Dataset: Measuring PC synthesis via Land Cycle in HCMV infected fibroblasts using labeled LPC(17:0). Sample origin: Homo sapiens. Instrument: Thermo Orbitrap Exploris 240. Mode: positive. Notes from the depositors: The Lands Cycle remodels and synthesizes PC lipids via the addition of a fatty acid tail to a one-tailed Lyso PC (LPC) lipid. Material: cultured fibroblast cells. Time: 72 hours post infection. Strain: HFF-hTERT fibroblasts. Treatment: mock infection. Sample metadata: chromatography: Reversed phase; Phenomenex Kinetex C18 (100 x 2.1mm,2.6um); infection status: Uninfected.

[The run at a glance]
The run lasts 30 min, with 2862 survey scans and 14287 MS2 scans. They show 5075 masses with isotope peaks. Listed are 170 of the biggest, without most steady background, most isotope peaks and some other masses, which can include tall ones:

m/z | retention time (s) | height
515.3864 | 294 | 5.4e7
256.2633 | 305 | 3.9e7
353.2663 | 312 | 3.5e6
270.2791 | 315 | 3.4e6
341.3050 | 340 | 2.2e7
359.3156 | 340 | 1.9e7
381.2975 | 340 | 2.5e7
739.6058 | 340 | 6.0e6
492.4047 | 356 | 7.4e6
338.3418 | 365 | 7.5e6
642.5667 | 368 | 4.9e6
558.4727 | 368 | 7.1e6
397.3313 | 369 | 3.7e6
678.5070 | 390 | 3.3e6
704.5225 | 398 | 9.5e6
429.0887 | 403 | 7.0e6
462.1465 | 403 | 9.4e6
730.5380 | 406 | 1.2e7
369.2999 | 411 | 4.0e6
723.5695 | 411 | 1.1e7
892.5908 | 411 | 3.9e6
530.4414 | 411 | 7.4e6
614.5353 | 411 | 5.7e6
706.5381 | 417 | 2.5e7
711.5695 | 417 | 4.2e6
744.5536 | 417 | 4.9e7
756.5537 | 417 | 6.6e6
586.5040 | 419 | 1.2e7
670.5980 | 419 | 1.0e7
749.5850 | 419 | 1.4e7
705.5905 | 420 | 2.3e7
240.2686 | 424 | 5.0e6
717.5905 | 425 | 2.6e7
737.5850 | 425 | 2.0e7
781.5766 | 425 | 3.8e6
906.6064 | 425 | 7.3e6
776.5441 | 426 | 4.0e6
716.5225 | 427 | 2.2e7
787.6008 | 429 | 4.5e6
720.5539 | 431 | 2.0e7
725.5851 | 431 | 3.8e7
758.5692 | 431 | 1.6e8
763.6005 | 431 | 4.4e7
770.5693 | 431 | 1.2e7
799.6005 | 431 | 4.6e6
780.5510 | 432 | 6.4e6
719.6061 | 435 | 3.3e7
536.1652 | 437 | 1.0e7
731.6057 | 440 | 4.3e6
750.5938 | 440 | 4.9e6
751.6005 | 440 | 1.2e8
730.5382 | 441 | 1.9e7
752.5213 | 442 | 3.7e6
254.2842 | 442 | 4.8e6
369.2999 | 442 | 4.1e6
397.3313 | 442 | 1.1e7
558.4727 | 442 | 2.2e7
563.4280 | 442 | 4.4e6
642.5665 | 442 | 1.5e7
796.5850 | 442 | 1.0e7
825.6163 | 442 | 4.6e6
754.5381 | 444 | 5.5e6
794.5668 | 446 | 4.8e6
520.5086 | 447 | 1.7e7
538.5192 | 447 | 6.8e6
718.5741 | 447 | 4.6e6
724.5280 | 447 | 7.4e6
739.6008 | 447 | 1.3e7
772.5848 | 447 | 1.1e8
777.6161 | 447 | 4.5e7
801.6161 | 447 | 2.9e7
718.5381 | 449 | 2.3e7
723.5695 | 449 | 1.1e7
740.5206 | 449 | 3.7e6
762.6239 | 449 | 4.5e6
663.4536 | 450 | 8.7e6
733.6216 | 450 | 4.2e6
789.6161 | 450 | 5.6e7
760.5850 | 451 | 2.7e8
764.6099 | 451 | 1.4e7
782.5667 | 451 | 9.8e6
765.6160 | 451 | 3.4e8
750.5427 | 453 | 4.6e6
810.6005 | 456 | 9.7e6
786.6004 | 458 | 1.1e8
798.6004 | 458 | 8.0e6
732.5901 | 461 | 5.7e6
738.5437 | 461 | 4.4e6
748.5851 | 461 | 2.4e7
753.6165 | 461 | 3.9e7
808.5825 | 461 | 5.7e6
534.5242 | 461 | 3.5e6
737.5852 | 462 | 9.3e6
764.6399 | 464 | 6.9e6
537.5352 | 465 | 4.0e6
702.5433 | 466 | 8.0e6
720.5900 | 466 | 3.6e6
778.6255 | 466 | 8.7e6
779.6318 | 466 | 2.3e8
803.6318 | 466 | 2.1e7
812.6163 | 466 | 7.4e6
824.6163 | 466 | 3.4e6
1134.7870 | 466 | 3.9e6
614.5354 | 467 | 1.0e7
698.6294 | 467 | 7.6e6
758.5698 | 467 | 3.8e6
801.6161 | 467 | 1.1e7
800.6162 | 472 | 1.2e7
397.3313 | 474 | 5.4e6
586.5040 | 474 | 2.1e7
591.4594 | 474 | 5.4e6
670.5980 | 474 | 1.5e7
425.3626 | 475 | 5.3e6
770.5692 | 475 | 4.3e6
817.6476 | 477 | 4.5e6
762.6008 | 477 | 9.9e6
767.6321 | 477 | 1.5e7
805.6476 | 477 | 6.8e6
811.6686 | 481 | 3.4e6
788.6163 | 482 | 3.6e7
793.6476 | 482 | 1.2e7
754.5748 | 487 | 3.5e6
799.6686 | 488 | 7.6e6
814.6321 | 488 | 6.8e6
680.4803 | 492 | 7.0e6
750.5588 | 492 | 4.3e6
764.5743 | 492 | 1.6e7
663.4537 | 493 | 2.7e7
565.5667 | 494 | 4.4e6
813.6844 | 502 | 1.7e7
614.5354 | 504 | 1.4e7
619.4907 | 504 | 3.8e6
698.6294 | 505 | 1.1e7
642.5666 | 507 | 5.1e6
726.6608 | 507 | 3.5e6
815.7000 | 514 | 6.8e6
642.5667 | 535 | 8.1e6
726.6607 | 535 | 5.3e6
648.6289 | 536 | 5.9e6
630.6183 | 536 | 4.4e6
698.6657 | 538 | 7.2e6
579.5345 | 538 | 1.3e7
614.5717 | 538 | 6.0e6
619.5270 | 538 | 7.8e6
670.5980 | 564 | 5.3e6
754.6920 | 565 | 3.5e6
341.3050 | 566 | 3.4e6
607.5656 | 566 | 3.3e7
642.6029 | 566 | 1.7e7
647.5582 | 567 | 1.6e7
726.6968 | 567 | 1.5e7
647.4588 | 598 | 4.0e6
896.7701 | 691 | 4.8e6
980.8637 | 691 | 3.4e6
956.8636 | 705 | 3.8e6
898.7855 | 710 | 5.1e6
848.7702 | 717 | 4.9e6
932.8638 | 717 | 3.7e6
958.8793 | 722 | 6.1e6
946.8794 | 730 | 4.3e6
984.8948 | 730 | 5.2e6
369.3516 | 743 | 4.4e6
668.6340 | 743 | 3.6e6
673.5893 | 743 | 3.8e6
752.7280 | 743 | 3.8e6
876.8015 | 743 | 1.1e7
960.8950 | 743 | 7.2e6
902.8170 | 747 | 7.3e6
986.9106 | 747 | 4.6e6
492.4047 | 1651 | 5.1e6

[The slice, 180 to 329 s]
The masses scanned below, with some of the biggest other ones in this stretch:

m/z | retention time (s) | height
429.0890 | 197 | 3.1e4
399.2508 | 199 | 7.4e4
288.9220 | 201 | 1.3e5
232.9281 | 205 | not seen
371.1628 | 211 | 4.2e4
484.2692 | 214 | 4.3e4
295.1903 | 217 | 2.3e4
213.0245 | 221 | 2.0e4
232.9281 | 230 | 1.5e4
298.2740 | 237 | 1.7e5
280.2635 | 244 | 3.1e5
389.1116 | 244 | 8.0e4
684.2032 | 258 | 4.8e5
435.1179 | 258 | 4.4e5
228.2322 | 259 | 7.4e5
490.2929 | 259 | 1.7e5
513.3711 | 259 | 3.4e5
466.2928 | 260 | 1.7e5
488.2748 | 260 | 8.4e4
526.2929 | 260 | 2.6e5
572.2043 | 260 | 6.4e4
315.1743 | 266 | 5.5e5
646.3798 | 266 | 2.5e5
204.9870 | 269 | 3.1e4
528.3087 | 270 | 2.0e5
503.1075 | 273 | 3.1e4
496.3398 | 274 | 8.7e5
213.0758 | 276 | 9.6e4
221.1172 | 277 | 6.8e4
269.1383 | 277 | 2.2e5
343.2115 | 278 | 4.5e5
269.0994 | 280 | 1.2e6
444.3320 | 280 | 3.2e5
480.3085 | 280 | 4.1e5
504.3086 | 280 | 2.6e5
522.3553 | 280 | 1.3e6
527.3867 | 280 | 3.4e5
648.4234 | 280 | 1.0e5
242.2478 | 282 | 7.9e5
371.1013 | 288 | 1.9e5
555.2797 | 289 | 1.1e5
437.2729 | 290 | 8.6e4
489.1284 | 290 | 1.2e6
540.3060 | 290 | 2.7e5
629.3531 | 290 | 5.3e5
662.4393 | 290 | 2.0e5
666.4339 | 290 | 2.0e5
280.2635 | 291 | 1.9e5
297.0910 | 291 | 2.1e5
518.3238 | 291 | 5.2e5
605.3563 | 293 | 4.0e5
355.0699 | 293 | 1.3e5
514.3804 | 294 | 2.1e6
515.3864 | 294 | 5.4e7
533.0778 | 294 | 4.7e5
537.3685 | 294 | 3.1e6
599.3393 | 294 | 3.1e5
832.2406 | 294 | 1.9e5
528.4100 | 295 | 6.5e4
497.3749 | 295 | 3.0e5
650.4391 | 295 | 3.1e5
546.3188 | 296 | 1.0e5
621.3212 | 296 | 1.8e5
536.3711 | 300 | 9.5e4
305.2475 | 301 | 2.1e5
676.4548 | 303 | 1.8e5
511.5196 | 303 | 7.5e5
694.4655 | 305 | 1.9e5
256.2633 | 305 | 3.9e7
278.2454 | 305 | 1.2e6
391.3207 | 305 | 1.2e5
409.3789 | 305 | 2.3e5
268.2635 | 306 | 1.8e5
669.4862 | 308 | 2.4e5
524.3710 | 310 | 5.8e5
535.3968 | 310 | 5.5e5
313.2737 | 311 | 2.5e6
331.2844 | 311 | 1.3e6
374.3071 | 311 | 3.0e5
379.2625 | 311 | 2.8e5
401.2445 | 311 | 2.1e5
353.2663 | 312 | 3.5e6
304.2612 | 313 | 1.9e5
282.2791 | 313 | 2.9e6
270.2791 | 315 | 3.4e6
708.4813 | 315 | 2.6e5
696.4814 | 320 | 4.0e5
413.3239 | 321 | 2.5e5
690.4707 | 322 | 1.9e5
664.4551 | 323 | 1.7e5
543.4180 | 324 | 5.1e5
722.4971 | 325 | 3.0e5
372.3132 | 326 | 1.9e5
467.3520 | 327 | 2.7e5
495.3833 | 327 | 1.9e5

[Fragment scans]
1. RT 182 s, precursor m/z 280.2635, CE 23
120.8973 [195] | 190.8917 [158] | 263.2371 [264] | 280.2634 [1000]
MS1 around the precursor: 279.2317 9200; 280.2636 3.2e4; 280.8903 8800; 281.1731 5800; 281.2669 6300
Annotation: Ion formula C18H34NO+; adduct and structure open.

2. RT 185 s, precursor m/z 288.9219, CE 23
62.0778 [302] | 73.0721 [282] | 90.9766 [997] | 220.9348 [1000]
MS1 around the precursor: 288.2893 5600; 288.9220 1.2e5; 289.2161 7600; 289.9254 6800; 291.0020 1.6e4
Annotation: Likely inorganic or metal-containing ion. Confidence 0.65.

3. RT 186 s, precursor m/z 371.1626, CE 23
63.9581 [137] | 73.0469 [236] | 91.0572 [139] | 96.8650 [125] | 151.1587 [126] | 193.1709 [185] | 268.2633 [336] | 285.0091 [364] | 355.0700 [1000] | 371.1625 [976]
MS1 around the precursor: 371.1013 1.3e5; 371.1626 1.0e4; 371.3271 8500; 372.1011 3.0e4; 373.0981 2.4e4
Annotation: Likely siloxane background ion. Confidence 0.95. The spectrum may be mixed.

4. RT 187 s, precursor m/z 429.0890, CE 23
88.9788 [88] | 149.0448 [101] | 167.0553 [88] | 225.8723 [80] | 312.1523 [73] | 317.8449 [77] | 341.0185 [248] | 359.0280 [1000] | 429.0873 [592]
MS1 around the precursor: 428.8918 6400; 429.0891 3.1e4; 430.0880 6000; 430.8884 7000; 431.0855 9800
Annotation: Likely siloxane background ion. Confidence 0.95.

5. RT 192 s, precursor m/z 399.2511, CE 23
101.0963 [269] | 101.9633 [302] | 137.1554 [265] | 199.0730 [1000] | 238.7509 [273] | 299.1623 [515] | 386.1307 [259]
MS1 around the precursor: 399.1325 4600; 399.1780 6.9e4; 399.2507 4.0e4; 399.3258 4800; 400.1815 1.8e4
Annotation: Tentatively Tri(butoxyethyl)phosphate, CCCCOCCOP(=O)(OCCOCCCC)OCCOCCCC (C18H39O7P, [M+H]+). Confidence 0.61. The spectrum may be mixed.
Possible structures for C18H39O7P [M+H]+ (probability):
- Tri(butoxyethyl)phosphate, CCCCOCCOP(=O)(OCCOCCCC)OCCOCCCC (0.70)
- tris[1-(2-methylpropoxy)ethyl] phosphate, CC(C)COC(C)OP(=O)(OC(C)OCC(C)C)OC(C)OCC(C)C (0.07)
- other (0.23)
Assigned peaks:
- 299.1623 C12H28O6P+ loss of C6H12O
- 199.0730 C6H16O5P+
- 101.0963 C6H13O+

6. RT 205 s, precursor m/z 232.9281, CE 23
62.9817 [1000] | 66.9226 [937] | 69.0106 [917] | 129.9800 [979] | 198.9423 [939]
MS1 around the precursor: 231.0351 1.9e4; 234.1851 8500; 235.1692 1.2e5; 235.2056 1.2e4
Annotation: Likely inorganic or metal-containing ion. Confidence 0.65.

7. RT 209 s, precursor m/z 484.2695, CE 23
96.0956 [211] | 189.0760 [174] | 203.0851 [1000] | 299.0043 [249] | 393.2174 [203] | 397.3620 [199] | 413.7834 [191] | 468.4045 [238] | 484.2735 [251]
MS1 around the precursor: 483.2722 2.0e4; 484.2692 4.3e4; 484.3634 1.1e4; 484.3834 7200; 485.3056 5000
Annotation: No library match. Candidate ion formulas, none certain: C28H38NO6+ 0.19.

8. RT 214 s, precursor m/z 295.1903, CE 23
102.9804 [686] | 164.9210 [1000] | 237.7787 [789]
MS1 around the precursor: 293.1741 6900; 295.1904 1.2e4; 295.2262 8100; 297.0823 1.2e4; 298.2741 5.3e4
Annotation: Best ion formula, uncertain: C17H27O4+.

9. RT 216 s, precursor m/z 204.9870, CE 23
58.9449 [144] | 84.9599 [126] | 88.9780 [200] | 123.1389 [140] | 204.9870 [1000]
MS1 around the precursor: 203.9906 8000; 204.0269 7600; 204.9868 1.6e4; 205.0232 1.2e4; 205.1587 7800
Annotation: Likely inorganic or metal-containing ion. Confidence 0.65. The spectrum may be mixed.

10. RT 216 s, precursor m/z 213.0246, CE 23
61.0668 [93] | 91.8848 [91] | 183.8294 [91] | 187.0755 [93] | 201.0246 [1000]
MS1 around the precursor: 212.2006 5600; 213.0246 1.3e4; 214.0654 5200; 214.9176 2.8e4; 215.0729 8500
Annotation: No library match. Candidate ion formulas, none certain: C9H10ClN2S+ 0.26; C6H13O4S2+ 0.15.

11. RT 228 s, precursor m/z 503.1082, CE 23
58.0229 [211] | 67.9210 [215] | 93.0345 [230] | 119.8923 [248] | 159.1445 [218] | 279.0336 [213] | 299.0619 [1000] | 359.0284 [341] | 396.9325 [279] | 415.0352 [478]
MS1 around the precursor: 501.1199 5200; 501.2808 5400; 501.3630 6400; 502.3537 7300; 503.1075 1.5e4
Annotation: Likely siloxane background ion. This scan alone may not settle the call. Confidence 0.93.

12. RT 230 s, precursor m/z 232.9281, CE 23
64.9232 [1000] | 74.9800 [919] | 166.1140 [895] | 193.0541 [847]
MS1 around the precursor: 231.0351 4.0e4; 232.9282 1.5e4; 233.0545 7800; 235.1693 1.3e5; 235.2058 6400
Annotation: Best ion formula, uncertain: C5H3ClNaO5S+. Another ion of the same compound would help confirm this.

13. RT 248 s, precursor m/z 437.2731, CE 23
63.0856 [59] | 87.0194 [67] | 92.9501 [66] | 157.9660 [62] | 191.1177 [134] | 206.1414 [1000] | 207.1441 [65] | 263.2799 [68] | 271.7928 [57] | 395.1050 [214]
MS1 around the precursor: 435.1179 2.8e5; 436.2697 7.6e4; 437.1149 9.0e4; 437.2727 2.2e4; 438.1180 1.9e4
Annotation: Best ion formula, uncertain: C24H38NO6+. The selected precursor is its M+1 isotope peak. The spectrum may be mixed.

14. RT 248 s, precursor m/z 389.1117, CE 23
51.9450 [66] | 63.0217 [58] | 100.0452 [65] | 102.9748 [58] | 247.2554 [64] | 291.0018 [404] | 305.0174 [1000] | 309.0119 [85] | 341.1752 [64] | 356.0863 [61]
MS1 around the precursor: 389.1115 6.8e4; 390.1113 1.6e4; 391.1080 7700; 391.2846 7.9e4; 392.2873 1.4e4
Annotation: Likely metal adduct ion. Confidence 0.75.

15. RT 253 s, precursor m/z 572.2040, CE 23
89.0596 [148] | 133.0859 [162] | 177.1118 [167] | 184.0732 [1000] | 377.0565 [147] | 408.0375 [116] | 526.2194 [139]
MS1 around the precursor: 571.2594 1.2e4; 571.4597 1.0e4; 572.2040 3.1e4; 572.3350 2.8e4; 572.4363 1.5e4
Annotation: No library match. Formula: undetermined. The spectrum may be mixed.

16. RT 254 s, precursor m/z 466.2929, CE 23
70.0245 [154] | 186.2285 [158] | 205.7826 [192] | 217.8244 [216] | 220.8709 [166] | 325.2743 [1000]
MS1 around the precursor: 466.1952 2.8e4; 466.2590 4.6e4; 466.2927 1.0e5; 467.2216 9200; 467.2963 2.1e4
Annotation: LPE 17:1, C22H44NO7P, [M+H]+; lysophosphatidylethanolamine by its class-specific fragments.
Assigned peaks:
- 325.2743 C20H37O3+ loss of C2H8NO4P

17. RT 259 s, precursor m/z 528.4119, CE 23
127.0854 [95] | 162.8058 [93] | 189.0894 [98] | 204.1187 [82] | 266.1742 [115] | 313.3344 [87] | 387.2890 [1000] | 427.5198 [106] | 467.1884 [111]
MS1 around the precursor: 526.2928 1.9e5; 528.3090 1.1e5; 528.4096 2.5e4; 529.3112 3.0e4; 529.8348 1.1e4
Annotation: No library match. Formula: undetermined. The spectrum may be mixed.

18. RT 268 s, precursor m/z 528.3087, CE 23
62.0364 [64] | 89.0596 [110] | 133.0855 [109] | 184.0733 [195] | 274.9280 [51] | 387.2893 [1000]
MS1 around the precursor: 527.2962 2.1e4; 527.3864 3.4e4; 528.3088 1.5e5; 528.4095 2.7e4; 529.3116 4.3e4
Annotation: Best ion formula, uncertain: C27H47NO7P+. Confidence 0.78. Likely class: Glycerophospholipids.
Assigned peaks:
- 387.2893 C25H39O3+ loss of C2H8NO4P
- 184.0733 C5H15NO4P+

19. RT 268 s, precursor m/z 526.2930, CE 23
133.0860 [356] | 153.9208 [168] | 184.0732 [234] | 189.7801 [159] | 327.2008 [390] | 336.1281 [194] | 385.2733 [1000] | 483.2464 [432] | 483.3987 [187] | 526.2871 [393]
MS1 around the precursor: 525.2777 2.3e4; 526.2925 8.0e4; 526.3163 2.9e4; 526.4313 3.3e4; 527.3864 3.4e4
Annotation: Best ion formula, uncertain: C27H45NO7P+. Confidence 0.74.
Assigned peaks:
- 526.2871 precursor
- 385.2733 C25H37O3+ loss of C2H8NO4P
- 184.0732 C5H15NO4P+

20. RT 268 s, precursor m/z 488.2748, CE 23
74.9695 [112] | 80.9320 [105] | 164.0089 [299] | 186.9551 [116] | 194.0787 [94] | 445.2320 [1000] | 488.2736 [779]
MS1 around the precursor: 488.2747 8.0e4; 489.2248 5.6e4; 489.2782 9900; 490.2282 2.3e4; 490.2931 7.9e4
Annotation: This mass peaks at the same time as that of scan 16, and together they fit one molecule, C22H44NO7P, as [M+H]+ there and [M+Na]+ here. Probably LPE 17:1, C22H44NO7P, as [M+Na]+. Confidence 0.74.
Assigned peaks:
- 488.2736 precursor
- 445.2320 C20H39NaO7P+ loss of C2H5N
- 194.0787 C8H13NNaO3+
- 164.0089 C2H8NNaO4P+

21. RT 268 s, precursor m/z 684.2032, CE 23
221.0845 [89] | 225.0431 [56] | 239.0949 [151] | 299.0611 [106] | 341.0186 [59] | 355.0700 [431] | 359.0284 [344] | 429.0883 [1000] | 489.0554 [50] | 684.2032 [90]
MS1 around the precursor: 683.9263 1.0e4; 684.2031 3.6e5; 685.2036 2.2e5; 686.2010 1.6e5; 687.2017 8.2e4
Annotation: Likely siloxane background ion. Confidence 0.95.

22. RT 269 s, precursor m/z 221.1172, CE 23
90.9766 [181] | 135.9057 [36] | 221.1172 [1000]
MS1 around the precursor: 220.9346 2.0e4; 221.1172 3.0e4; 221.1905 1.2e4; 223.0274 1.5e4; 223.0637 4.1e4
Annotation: Best ion formula, uncertain: C13H17O3+. This scan alone may not settle the call. The spectrum may be mixed.

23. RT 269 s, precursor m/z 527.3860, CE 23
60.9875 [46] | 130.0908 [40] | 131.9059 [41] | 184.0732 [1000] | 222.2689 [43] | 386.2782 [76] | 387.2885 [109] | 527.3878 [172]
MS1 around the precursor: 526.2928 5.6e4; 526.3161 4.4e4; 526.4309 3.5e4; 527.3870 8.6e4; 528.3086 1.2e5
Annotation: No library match. Candidate ion formulas, none certain: C30H56O5P+ 0.19.

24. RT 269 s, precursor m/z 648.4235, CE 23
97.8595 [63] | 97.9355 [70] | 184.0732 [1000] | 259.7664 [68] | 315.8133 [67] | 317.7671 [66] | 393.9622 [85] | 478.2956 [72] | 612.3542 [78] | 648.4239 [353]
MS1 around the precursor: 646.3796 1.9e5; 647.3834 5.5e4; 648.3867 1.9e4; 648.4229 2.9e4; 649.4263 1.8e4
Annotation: Best ion formula, uncertain: C33H63NO9P+. Confidence 0.63.
Assigned peaks:
- 648.4239 precursor
- 184.0732 C5H15NO4P+

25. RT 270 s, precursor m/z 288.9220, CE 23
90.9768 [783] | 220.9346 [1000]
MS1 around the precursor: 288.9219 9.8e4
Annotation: Likely inorganic or metal-containing ion. This scan alone may not settle the call. Confidence 0.78.

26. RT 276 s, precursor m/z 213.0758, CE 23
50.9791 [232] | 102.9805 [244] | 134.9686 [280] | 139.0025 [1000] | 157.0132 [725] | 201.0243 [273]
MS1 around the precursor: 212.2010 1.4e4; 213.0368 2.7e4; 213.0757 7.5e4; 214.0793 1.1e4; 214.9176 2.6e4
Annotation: Best ion formula, uncertain: C10H13O5+. The call may need more than this one scan. Confidence 0.84.
Assigned peaks:
- 157.0132 C6H5O5+ loss of C4H8

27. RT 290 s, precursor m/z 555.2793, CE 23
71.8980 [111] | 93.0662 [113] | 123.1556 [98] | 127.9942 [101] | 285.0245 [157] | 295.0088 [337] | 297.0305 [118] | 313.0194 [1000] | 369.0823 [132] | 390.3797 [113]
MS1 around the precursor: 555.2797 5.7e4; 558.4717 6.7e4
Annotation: Best ion formula, uncertain: C28H43O11+. Confidence 0.50.
Assigned peaks:
- 369.0823 C16H17O10+ loss of C12H26O
- 313.0194 C12H9O10+
- 295.0088 C12H7O9+
- 285.0245 C11H9O9+

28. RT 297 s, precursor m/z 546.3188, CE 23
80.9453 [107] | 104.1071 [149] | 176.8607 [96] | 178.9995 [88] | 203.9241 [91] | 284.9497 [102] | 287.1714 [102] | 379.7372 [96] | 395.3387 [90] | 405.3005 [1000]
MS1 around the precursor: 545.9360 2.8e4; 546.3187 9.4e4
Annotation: Probably PE 22:3, C27H48NO8P, as [M+H]+. Confidence 0.74.
Assigned peaks:
- 405.3005 C25H41O4+ loss of C2H8NO4P
- 104.1071 C5H14NO+

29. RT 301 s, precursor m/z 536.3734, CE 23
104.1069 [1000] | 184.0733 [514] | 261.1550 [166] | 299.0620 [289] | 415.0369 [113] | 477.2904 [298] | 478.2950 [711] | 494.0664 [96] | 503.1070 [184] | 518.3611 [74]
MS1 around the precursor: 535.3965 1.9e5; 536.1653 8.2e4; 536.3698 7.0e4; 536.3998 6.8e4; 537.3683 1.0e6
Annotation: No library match. Formula: undetermined. The spectrum may be mixed.

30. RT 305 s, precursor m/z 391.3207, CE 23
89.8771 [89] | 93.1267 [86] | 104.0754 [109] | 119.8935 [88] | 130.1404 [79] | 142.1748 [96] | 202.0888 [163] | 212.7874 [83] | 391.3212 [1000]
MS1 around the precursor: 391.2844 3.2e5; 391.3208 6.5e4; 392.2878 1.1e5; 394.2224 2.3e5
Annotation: Best ion formula, uncertain: C25H43O3+. This scan alone may not settle the call. The spectrum may be mixed.

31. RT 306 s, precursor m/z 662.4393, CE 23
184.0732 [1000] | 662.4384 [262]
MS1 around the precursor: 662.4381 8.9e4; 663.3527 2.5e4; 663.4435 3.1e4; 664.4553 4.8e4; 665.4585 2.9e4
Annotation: Best ion formula, uncertain: C34H65NO9P+. Confidence 0.63.
Assigned peaks:
- 662.4384 precursor
- 184.0732 C5H15NO4P+

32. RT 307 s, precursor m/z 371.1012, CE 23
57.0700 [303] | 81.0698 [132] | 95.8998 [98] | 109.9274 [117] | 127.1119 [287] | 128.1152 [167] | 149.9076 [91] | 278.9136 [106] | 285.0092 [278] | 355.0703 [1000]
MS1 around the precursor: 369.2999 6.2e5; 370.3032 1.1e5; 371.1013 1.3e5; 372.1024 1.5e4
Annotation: Likely siloxane background ion. This scan alone may not settle the call. Confidence 0.93.

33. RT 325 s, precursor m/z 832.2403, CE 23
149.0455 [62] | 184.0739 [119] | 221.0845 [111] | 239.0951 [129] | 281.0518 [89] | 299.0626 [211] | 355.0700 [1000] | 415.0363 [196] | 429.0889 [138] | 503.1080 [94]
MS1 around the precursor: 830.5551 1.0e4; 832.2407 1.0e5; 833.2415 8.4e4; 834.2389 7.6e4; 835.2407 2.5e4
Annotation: Likely siloxane background ion. Confidence 0.95.

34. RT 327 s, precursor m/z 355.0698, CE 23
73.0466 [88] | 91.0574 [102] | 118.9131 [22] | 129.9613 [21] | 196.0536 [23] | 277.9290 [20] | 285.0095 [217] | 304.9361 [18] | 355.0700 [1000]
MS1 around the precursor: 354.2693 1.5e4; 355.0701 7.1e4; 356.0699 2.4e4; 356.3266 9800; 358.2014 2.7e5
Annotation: Likely siloxane background ion. Confidence 0.95.

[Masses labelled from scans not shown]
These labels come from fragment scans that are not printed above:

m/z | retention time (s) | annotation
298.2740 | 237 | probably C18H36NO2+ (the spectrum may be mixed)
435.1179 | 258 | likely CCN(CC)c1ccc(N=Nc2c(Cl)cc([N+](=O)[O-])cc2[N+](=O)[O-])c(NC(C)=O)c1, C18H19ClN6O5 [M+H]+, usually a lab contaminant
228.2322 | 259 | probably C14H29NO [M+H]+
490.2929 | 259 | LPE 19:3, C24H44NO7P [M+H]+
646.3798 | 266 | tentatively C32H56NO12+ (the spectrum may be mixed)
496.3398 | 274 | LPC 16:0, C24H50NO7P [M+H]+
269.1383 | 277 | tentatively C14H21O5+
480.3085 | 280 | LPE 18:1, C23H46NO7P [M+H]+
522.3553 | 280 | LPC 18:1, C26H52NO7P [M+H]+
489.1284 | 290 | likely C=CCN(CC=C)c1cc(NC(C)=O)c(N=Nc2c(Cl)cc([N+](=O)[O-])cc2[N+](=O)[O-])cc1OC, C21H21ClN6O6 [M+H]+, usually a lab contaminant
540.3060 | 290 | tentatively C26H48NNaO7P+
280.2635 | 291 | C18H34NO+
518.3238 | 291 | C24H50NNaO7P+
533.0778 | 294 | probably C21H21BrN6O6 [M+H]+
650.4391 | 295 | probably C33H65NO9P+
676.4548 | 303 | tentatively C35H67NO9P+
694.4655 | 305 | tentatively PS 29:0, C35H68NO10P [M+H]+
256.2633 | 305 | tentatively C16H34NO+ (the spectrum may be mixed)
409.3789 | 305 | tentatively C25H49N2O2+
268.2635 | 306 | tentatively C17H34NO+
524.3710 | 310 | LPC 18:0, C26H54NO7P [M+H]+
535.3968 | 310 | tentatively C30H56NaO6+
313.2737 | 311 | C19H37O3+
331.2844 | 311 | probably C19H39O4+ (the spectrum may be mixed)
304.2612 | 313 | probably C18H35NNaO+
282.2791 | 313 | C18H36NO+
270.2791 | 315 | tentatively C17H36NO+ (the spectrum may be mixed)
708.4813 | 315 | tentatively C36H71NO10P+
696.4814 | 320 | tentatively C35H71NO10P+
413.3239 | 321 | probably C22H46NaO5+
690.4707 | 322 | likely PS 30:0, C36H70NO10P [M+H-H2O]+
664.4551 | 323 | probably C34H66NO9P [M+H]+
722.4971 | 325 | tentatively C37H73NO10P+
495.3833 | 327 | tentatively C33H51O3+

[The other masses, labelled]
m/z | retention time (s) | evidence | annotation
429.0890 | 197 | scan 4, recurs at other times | probably a siloxane background ion (perhaps background, or a peak's tail)
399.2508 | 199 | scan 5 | tentatively Tri(butoxyethyl)phosphate, C18H39O7P [M+H]+ (the spectrum may be mixed), usually a lab contaminant
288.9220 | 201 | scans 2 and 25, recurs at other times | probably an inorganic or metal-containing ion (perhaps background, or a peak's tail)
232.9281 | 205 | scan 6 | probably an inorganic or metal-containing ion (not in the survey scan, so doubtful)
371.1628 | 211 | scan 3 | probably a siloxane background ion
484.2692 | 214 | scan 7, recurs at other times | unassigned (perhaps background, or a peak's tail)
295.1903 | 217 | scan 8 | tentatively C17H27O4+
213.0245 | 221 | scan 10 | unassigned
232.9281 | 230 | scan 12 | tentatively C5H3ClNaO5S+
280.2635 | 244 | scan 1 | probably C18H34NO+
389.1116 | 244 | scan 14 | probably a metal adduct ion
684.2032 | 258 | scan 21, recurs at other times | probably a siloxane background ion (perhaps background, or a peak's tail)
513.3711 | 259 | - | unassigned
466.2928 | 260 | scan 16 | LPE 17:1, C22H44NO7P [M+H]+
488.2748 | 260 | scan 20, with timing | probably [M+Na]+ of the molecule that gives 466.2928 (LPE 17:1)
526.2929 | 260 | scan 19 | tentatively C27H45NO7P+
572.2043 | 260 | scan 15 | unassigned
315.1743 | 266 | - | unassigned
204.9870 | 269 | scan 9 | probably an inorganic or metal-containing ion
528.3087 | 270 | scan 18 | tentatively C27H47NO7P+
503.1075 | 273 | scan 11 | probably a siloxane background ion
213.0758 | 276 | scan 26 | tentatively C10H13O5+
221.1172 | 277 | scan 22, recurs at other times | tentatively C13H17O3+ (the spectrum may be mixed) (perhaps background, or a peak's tail)
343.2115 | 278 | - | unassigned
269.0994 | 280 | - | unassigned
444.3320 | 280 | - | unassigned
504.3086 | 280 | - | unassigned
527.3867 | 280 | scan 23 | unassigned
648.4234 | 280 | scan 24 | tentatively C33H63NO9P+
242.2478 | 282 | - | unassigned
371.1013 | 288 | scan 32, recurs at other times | probably a siloxane background ion (perhaps background, or a peak's tail)
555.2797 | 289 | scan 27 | tentatively C28H43O11+
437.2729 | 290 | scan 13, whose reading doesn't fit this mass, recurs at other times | unassigned (perhaps background, or a peak's tail)
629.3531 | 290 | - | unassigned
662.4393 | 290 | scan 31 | tentatively C34H65NO9P+
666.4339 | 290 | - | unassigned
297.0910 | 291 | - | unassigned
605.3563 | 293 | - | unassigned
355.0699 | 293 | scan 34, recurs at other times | probably a siloxane background ion (perhaps background, or a peak's tail)
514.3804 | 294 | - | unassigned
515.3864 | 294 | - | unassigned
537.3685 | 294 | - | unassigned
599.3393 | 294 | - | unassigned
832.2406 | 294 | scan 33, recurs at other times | probably a siloxane background ion (perhaps background, or a peak's tail)
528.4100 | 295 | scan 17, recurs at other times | unassigned (perhaps background, or a peak's tail)
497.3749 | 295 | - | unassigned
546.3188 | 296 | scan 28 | likely PE 22:3, C27H48NO8P [M+H]+
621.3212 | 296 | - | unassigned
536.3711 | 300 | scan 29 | unassigned
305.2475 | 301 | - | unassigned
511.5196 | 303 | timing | probably [2M+H]+ of the molecule that gives 256.2633 (tentatively C16H33NO)
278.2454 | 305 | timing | probably [M+Na]+ of the molecule that gives 256.2633 (tentatively C16H33NO)
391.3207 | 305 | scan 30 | tentatively C25H43O3+ (the spectrum may be mixed)
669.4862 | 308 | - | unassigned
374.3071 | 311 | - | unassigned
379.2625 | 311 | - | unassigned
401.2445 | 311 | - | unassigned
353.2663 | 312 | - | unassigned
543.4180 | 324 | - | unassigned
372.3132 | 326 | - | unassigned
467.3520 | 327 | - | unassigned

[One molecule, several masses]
- At 260 s, 2 masses probably come from one molecule, LPE 17:1 (C22H44NO7P): 466.2928 [M+H]+ and 488.2748 [M+Na]+.
- At 305 s, 3 masses probably come from one molecule, C16H33NO: 256.2633 [M+H]+, 278.2454 [M+Na]+ and 511.5196 [2M+H]+.